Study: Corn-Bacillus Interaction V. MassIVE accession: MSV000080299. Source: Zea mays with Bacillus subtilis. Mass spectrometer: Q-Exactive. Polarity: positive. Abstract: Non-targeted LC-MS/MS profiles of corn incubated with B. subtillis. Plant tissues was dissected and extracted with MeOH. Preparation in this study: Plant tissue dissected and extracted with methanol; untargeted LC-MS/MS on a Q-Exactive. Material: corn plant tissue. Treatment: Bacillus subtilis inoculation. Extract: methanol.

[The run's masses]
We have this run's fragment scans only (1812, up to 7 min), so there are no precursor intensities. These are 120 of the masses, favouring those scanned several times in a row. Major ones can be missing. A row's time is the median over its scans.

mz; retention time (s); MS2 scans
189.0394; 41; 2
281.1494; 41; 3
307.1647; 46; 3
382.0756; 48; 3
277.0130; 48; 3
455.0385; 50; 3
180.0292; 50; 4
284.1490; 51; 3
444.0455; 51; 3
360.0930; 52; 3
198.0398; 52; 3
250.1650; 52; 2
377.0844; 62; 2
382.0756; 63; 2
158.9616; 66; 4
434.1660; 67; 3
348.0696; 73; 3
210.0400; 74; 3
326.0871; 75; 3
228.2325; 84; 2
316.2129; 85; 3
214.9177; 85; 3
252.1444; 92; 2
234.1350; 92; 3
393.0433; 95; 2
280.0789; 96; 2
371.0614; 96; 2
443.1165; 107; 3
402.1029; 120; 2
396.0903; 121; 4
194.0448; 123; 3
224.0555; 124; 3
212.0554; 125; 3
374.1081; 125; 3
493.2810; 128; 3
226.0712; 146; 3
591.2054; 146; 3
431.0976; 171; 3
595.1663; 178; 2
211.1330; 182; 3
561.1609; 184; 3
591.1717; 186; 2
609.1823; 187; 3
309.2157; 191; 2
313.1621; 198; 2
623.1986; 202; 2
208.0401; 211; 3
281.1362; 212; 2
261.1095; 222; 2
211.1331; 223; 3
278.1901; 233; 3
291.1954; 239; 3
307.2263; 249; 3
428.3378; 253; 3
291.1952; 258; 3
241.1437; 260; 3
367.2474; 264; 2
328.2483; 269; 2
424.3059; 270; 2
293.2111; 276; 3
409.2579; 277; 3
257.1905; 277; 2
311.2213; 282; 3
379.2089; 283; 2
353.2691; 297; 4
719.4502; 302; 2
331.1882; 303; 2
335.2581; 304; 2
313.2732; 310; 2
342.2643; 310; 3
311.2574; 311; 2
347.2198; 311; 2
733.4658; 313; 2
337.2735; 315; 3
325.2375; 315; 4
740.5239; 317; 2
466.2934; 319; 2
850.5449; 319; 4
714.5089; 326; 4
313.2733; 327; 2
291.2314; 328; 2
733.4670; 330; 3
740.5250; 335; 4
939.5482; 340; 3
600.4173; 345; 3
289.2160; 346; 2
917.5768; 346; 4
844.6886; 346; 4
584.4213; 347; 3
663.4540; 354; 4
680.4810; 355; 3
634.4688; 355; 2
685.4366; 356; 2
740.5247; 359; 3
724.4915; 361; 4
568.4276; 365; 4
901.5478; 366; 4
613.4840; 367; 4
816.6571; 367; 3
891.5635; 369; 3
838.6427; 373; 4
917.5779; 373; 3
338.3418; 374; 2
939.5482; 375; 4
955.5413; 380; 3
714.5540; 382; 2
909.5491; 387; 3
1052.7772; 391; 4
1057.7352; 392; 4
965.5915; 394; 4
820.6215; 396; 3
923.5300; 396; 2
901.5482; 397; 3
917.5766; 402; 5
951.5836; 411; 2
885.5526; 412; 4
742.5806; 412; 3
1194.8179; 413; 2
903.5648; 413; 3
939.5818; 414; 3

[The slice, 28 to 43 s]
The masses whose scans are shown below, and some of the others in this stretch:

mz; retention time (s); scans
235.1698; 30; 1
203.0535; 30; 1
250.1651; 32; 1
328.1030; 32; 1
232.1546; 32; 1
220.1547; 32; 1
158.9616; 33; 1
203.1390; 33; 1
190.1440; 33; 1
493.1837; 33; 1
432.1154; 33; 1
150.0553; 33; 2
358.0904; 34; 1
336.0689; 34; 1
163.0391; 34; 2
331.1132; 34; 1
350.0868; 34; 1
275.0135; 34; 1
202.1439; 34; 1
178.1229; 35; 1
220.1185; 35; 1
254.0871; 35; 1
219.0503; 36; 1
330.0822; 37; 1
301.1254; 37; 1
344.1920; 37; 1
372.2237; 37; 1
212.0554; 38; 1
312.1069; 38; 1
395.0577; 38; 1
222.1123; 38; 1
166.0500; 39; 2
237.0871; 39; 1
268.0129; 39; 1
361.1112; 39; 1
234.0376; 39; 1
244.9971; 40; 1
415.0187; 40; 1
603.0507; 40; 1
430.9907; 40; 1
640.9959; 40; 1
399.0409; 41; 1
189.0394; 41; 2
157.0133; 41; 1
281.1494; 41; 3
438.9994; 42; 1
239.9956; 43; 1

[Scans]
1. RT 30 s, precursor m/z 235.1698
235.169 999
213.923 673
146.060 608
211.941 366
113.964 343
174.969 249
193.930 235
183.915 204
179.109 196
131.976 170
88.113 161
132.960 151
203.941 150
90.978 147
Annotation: Ion formula probably C15H23O2+. Some main peaks are unassigned, so the spectrum may be mixed.

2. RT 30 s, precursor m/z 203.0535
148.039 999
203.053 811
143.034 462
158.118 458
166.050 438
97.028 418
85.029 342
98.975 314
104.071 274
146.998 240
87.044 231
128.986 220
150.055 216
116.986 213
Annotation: By mass alone: 97.028 C5H5O2+, 87.044 C4H7O2+, 85.029 C4H5O2+.

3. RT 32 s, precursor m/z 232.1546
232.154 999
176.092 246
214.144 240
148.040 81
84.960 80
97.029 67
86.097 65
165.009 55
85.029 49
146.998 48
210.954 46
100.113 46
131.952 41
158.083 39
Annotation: The ion is C11H22NO4+. This scan alone may not settle the call. Estimated probability 0.94.
Annotated peaks: 232.154 C11H22NO4+ precursor | 214.144 C11H20NO3+ (H2O lost) | 176.092 C7H14NO4+ (C4H8 lost) | 97.029 C5H5O2+ | 86.097 C5H12N+ (C6H10O4 lost) | 85.029 C4H5O2+ (C7H17NO2 lost)

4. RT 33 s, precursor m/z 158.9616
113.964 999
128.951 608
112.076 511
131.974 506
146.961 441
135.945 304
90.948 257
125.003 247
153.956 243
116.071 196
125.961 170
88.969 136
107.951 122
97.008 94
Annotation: Reads as salt cluster ion. Estimated probability 0.80.

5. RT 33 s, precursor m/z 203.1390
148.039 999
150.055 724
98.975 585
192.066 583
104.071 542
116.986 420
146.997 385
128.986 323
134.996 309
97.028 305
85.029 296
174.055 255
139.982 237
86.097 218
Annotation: The ion is C9H19N2O3+. This scan alone may not settle the call. Some main peaks are unassigned, so the spectrum may be mixed.

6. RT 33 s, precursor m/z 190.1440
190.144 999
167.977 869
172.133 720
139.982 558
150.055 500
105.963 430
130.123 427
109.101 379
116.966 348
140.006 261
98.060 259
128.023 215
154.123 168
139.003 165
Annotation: Likely formula C9H19NO3 ([M+H]+, ion C9H20NO3+). Some main peaks are unassigned, so the spectrum may be mixed.

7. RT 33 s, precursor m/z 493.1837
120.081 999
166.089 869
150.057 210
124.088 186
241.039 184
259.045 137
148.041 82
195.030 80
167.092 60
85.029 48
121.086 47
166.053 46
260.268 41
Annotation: By mass alone: 120.081 C8H10N+. Commonly read as 120.081 (phenylalanine immonium), though other structures fit.

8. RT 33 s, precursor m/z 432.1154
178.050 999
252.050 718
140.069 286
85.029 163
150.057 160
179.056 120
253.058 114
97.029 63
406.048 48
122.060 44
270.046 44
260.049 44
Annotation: Likely formula C17H21NO12 ([M+H]+, ion C17H22NO12+). Estimated probability 0.86.
Annotated peaks: 270.046 C7H12NO10+ (C10H10O2 lost) | 253.058 C11H11NO6+• | 252.050 C11H10NO6+ (C6H12O6 lost) | 178.050 C9H8NO3+ | 122.060 C7H8NO+ | 97.029 C5H5O2+ | 85.029 C4H5O2+

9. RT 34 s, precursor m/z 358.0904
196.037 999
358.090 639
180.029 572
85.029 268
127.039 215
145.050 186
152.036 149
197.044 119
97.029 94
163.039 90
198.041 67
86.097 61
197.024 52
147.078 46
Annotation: Mass differences fit C6H10O5 to 196.037. By mass alone: 127.039 C6H7O3+, 97.029 C5H5O2+, 85.029 C4H5O2+.

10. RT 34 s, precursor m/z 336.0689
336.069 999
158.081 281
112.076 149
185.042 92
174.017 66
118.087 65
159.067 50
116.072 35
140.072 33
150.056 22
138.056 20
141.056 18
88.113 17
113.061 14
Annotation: Ion formula probably C13H15NNaO8+. Estimated probability 0.51.
Annotated peaks: 336.069 C13H15NNaO8+ precursor | 185.042 C6H10NaO5+ (C7H5NO3 lost) | 174.017 C7H5NNaO3+ (C6H10O5 lost) | 159.067 C10H9NO+• | 158.081 C7H12NO3+ (C6H3NaO5 lost) | 118.087 C5H12NO2+ | 113.061 C6H9O2+ | 112.076 C6H10NO+

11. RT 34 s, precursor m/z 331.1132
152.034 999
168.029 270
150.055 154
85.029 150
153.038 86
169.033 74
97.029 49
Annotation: Likely formula C13H15NO8 ([M+NH4]+, ion C13H19N2O8+). Estimated probability 0.71.
Annotated peaks: 168.029 C7H6NO4+ (C6H13NO4 lost) | 152.034 C7H6NO3+ (C6H13NO5 lost) | 150.055 C8H8NO2+ (C5H11NO6 lost) | 97.029 C5H5O2+ | 85.029 C4H5O2+

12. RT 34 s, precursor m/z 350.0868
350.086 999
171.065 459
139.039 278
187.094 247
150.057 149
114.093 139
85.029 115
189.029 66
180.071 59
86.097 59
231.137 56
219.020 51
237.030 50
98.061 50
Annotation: Ion formula probably C14H17NNaO8+. This ion alone may not settle the call. Estimated probability 0.71.
Annotated peaks: 350.086 C14H17NNaO8+ precursor | 171.065 C8H11O4+ (C6H6NNaO4 lost) | 139.039 C7H7O3+ | 98.061 C5H8NO+ | 86.097 C5H12N+ | 85.029 C4H5O2+

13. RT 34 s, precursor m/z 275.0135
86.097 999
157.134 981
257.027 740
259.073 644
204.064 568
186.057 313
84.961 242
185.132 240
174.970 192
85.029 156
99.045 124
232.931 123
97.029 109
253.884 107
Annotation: No confident match or formula.

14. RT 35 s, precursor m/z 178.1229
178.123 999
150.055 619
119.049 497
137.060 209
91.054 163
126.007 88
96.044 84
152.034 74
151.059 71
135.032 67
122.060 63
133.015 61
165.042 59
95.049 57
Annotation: Ion formula probably C11H16NO+.

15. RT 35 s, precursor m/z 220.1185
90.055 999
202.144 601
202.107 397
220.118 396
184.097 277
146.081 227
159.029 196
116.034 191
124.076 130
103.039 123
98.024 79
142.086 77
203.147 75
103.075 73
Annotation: Likely pantothenic acid, CC(C)(CO)C(O)C(=O)NCCC(=O)O (C9H17NO5, [M+H]+). Estimated probability 0.83.
Annotated peaks: 220.118 C9H18NO5+ precursor | 202.107 C9H16NO4+ (H2O lost) | 184.097 C9H14NO3+ (2 H2O lost) | 146.081 C6H12NO3+ (C3H6O2 lost) | 142.086 C7H12NO2+ (C2H6O3 lost) | 124.076 C7H10NO+ | 116.034 C4H6NO3+ (C5H12O2 lost) | 103.075 C5H11O2+ (C4H7NO3 lost) | 103.039 C4H7O3+ (C5H11NO2 lost) | 98.024 C4H4NO2+ | 90.055 C3H8NO2+ (C6H10O3 lost)
Chance of each structure for C9H17NO5 [M+H]+: pantothenic acid, CC(C)(CO)C(O)C(=O)NCCC(=O)O, p=0.83 | none of these, p=0.17

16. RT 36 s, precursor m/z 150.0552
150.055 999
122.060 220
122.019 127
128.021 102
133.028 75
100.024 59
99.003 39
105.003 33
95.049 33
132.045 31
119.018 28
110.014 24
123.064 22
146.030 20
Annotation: Likely formula C8H7NO2 ([M+H]+, ion C8H8NO2+).

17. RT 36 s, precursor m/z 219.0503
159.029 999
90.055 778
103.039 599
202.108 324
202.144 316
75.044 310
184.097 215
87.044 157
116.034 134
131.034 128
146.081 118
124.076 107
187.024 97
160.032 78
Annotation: Likely formula C8H10O7 ([M+H]+, ion C8H11O7+). This scan alone may not settle the call. Estimated probability 0.72.
Annotated peaks: 187.024 C7H7O6+ (CH4O lost) | 159.029 C6H7O5+ (C2H4O2 lost) | 131.034 C5H7O4+ (C3H4O3 lost) | 103.039 C4H7O3+ (C4H4O4 lost) | 87.044 C4H7O2+ (C4H4O5 lost) | 75.044 C3H7O2+ (C5H4O5 lost)

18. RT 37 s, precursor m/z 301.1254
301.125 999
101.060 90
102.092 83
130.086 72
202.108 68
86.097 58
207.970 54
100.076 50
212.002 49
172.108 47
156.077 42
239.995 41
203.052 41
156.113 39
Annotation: By mass alone: 130.086 C6H12NO2+, 102.092 C5H12NO+, 101.060 C5H9O2+, 100.076 C5H10NO+, 86.097 C5H12N+. Commonly read as 86.097 (leucine or isoleucine immonium), though other structures fit.

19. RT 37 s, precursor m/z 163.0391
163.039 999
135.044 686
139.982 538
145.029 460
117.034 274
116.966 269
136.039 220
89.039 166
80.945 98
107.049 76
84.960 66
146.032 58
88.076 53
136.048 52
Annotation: Ion formula probably C9H7O3+. Estimated probability 0.81.
Annotated peaks: 163.039 C9H7O3+ precursor | 145.029 C9H5O2+ (H2O lost) | 135.044 C8H7O2+ (CO lost) | 117.034 C8H5O+ (CH2O2 lost) | 107.049 C7H7O+ (C2O2 lost) | 89.039 C7H5+ (C2H2O3 lost)

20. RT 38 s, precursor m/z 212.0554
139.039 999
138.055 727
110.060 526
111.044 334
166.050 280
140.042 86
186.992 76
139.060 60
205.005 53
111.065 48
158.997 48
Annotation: Likely DIMBOA, COc1ccc2c(c1)OC(O)C(=O)N2O (C9H9NO5, [M+H]+). Estimated probability 0.74.
Annotated peaks: 166.050 C8H8NO3+ (CH2O2 lost) | 139.039 C7H7O3+ (C2H3NO2 lost) | 138.055 C7H8NO2+ (C2H2O3 lost) | 111.044 C6H7O2+ (C3H3NO3 lost) | 110.060 C6H8NO+ (C3H2O4 lost)
Chance of each structure for C9H9NO5 [M+H]+: DIMBOA, COc1ccc2c(c1)OC(O)C(=O)N2O, p=0.74 | 2,5-dihydroxy-7-methoxy-4H-1,4-benzoxazin-3-one, COc1cc(O)c2c(c1)OC(O)C(=O)N2, p=0.03 | none of these, p=0.23

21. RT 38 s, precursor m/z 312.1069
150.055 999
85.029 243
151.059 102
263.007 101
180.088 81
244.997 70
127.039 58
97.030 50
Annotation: Ion formula probably C14H18NO7+. Estimated probability 0.72.
Annotated peaks: 150.055 C8H8NO2+ (C6H10O5 lost) | 127.039 C6H7O3+ (C8H11NO4 lost) | 85.029 C4H5O2+

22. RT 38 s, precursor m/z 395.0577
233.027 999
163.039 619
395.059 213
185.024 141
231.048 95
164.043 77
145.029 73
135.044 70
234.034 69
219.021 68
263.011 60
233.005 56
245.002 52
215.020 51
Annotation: Tentatively 2-O-caffeoylglucaric acid, O=C(C=Cc1ccc(O)c(O)c1)OC(C(=O)O)C(O)C(O)C(O)C(=O)O (C15H16O11, [M+Na]+). Estimated probability 0.57.
Annotated peaks: 395.059 C15H16NaO11+ precursor | 233.027 C6H10NaO8+ (C9H6O3 lost) | 233.005 C9H6NaO6+ (C6H10O5 lost) | 231.048 C7H12NaO7+ (C8H4O4 lost) | 163.039 C9H7O3+ | 145.029 C9H5O2+ | 135.044 C8H7O2+
Chance of each structure for C15H16O11 [M+Na]+: 2-O-caffeoylglucaric acid, O=C(C=Cc1ccc(O)c(O)c1)OC(C(=O)O)C(O)C(O)C(O)C(=O)O, p=0.57 | O=C(C=Cc1ccc(O)c(O)c1)OC(=O)C(O)C(O)C(O)C(O)C(=O)O, p=0.04 | none of these, p=0.39

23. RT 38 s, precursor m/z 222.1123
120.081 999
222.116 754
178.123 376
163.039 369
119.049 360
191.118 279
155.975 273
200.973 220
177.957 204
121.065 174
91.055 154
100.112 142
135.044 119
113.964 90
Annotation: Tentative formulas, best first: C12H16NO3+ 0.31. Mass differences fit CO2 to 178.123, C3H9N to 163.039. By mass alone: 121.065 C8H9O+, 120.081 C8H10N+, 100.112 C6H14N+. Commonly read as 120.081 (phenylalanine immonium), though other structures fit.

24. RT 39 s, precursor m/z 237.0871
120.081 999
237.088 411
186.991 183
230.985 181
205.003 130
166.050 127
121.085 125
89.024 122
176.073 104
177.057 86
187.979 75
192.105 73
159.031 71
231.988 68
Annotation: Ion formula probably C11H13N2O4+. Estimated probability 0.59.
Annotated peaks: 237.088 C11H13N2O4+ precursor | 166.050 C8H8NO3+ (C3H5NO lost) | 120.081 C8H10N+ (C3H3NO4 lost) | 89.024 C3H5O3+ (C8H8N2O lost)

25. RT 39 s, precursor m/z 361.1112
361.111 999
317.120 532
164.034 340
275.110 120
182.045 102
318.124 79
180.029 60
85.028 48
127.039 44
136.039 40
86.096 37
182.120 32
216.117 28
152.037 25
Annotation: Likely formula C13H22O10 ([M+Na]+, ion C13H22NaO10+). Estimated probability 0.80.
Annotated peaks: 361.111 C13H22NaO10+ precursor | 317.120 C12H22NaO8+ (CO2 lost) | 275.110 C10H20NaO7+ (C3H2O3 lost) | 127.039 C6H7O3+ | 85.028 C4H5O2+
Chance of each structure for C13H22O10 [M+Na]+: CC(O)C(C)OC1OC(COC(=O)CC(=O)O)C(O)C(O)C1O (in silico), p=0.14 | none of these, p=0.86

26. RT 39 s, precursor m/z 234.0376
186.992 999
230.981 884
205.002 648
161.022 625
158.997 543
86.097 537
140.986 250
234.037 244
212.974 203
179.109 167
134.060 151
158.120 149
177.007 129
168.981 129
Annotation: Elutes with scan 20, and together they fit one molecule, C9H9NO5, as [M+H]+ there and [M+Na]+ here. That would make the ion C9H9NNaO5+.

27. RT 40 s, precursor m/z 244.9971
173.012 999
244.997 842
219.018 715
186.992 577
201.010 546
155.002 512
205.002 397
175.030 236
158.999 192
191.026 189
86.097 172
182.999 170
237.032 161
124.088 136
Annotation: Reads as metal adduct ion. Estimated probability 0.51.

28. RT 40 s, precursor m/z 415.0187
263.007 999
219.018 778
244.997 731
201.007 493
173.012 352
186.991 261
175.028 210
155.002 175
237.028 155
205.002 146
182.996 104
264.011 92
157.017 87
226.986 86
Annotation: Reads as metal adduct ion. Estimated probability 0.69.

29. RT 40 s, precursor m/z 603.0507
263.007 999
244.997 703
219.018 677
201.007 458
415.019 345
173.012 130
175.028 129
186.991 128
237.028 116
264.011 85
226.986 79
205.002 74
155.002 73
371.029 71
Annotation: Tentative formulas, best first: C24H21NaO15P+ 0.19.

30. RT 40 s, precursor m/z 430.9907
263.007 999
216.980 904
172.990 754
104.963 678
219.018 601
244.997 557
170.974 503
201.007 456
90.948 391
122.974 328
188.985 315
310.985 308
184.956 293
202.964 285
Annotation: Tentative formulas, best first: C9H12N4O12PS+ 0.09.

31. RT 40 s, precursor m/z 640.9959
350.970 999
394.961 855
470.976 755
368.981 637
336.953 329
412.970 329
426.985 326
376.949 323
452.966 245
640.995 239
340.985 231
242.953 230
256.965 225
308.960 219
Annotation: Reads as inorganic or metal-containing ion. Estimated probability 0.80.

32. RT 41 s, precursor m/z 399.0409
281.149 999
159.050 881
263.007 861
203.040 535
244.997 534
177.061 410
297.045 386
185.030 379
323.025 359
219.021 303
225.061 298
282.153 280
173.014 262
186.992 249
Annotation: Not annotated.

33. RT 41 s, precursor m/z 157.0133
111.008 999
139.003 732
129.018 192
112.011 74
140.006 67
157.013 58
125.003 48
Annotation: [M+H-H2O]+ of C6H6O6; a weak lead is Aconitic acid, O=C(O)C=C(CC(=O)O)C(=O)O or something close to it. Estimated probability 0.52.
Annotated peaks: 157.013 C6H5O5+ precursor | 129.018 C5H5O4+ (CO lost) | 111.008 C5H3O3+ (CH2O2 lost)

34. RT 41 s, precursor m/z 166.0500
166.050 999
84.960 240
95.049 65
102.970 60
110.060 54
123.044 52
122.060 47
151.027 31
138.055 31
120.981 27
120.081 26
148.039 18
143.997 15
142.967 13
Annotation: Ion formula probably C8H8NO3+. Possibly formed in the source.

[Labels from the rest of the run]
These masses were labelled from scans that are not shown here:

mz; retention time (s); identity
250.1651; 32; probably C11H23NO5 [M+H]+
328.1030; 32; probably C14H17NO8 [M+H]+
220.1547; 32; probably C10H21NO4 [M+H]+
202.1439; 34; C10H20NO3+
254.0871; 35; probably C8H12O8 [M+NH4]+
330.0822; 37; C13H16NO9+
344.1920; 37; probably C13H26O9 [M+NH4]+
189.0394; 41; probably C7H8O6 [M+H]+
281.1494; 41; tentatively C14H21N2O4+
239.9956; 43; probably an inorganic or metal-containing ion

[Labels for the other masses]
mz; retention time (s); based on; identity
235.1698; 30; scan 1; tentatively C15H23O2+ (the spectrum may be mixed)
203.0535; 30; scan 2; unknown
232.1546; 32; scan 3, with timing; probably [M+H-H2O]+ of the molecule that gives 250.1651 (C11H23NO5)
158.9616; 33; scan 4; probably a salt cluster ion
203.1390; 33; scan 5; probably C9H19N2O3+ (the spectrum may be mixed)
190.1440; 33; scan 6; probably C9H19NO3 [M+H]+ (the spectrum may be mixed)
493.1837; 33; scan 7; unknown
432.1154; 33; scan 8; probably C17H21NO12 [M+H]+
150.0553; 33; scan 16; probably C8H7NO2 [M+H]+
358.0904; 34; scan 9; unknown
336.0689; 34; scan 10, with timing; probably [M+Na]+ of the molecule that gives 331.1132 (C13H15NO8)
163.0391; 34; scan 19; tentatively C9H7O3+
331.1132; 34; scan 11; probably C13H15NO8 [M+NH4]+
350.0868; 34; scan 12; tentatively C14H17NNaO8+
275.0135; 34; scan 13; unknown
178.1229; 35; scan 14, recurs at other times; tentatively C11H16NO+ (perhaps background, or a peak's tail)
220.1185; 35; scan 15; likely pantothenic acid, C9H17NO5 [M+H]+
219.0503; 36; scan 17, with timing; probably [M+H-H2O]+ of the molecule that gives 254.0871 (C8H12O8)
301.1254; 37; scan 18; unknown
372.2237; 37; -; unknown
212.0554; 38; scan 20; likely DIMBOA, C9H9NO5 [M+H]+
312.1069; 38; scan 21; tentatively C14H18NO7+
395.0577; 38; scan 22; tentatively 2-O-caffeoylglucaric acid, C15H16O11 [M+Na]+
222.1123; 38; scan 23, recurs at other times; unknown (perhaps background, or a peak's tail)
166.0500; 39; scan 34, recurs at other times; tentatively C8H8NO3+ (perhaps background, or a peak's tail)
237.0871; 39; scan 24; tentatively C11H13N2O4+
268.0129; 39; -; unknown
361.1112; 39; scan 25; probably C13H22O10 [M+Na]+
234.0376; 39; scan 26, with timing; probably [M+Na]+ of the molecule that gives 212.0554 (likely DIMBOA)
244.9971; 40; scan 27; probably a metal adduct ion
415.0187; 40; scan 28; probably a metal adduct ion
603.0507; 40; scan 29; unknown
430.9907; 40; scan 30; unknown
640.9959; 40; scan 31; probably an inorganic or metal-containing ion
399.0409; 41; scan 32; unknown
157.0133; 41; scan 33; tentatively Aconitic acid or an isomer, C6H6O6 [M+H-H2O]+
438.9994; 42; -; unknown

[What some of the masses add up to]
- At 32 s, 2 masses probably come from one molecule, C11H23NO5: 250.1651 [M+H]+ and 232.1546 [M+H-H2O]+.
- At 34 s, 2 masses probably come from one molecule, C13H15NO8: 331.1132 [M+NH4]+ and 336.0689 [M+Na]+.
- At 35 s, 2 masses probably come from one molecule, C8H12O8: 254.0871 [M+NH4]+ and 219.0503 [M+H-H2O]+.
- At 38 s, 2 masses probably come from one molecule, likely DIMBOA (C9H9NO5): 212.0554 [M+H]+ and 234.0376 [M+Na]+.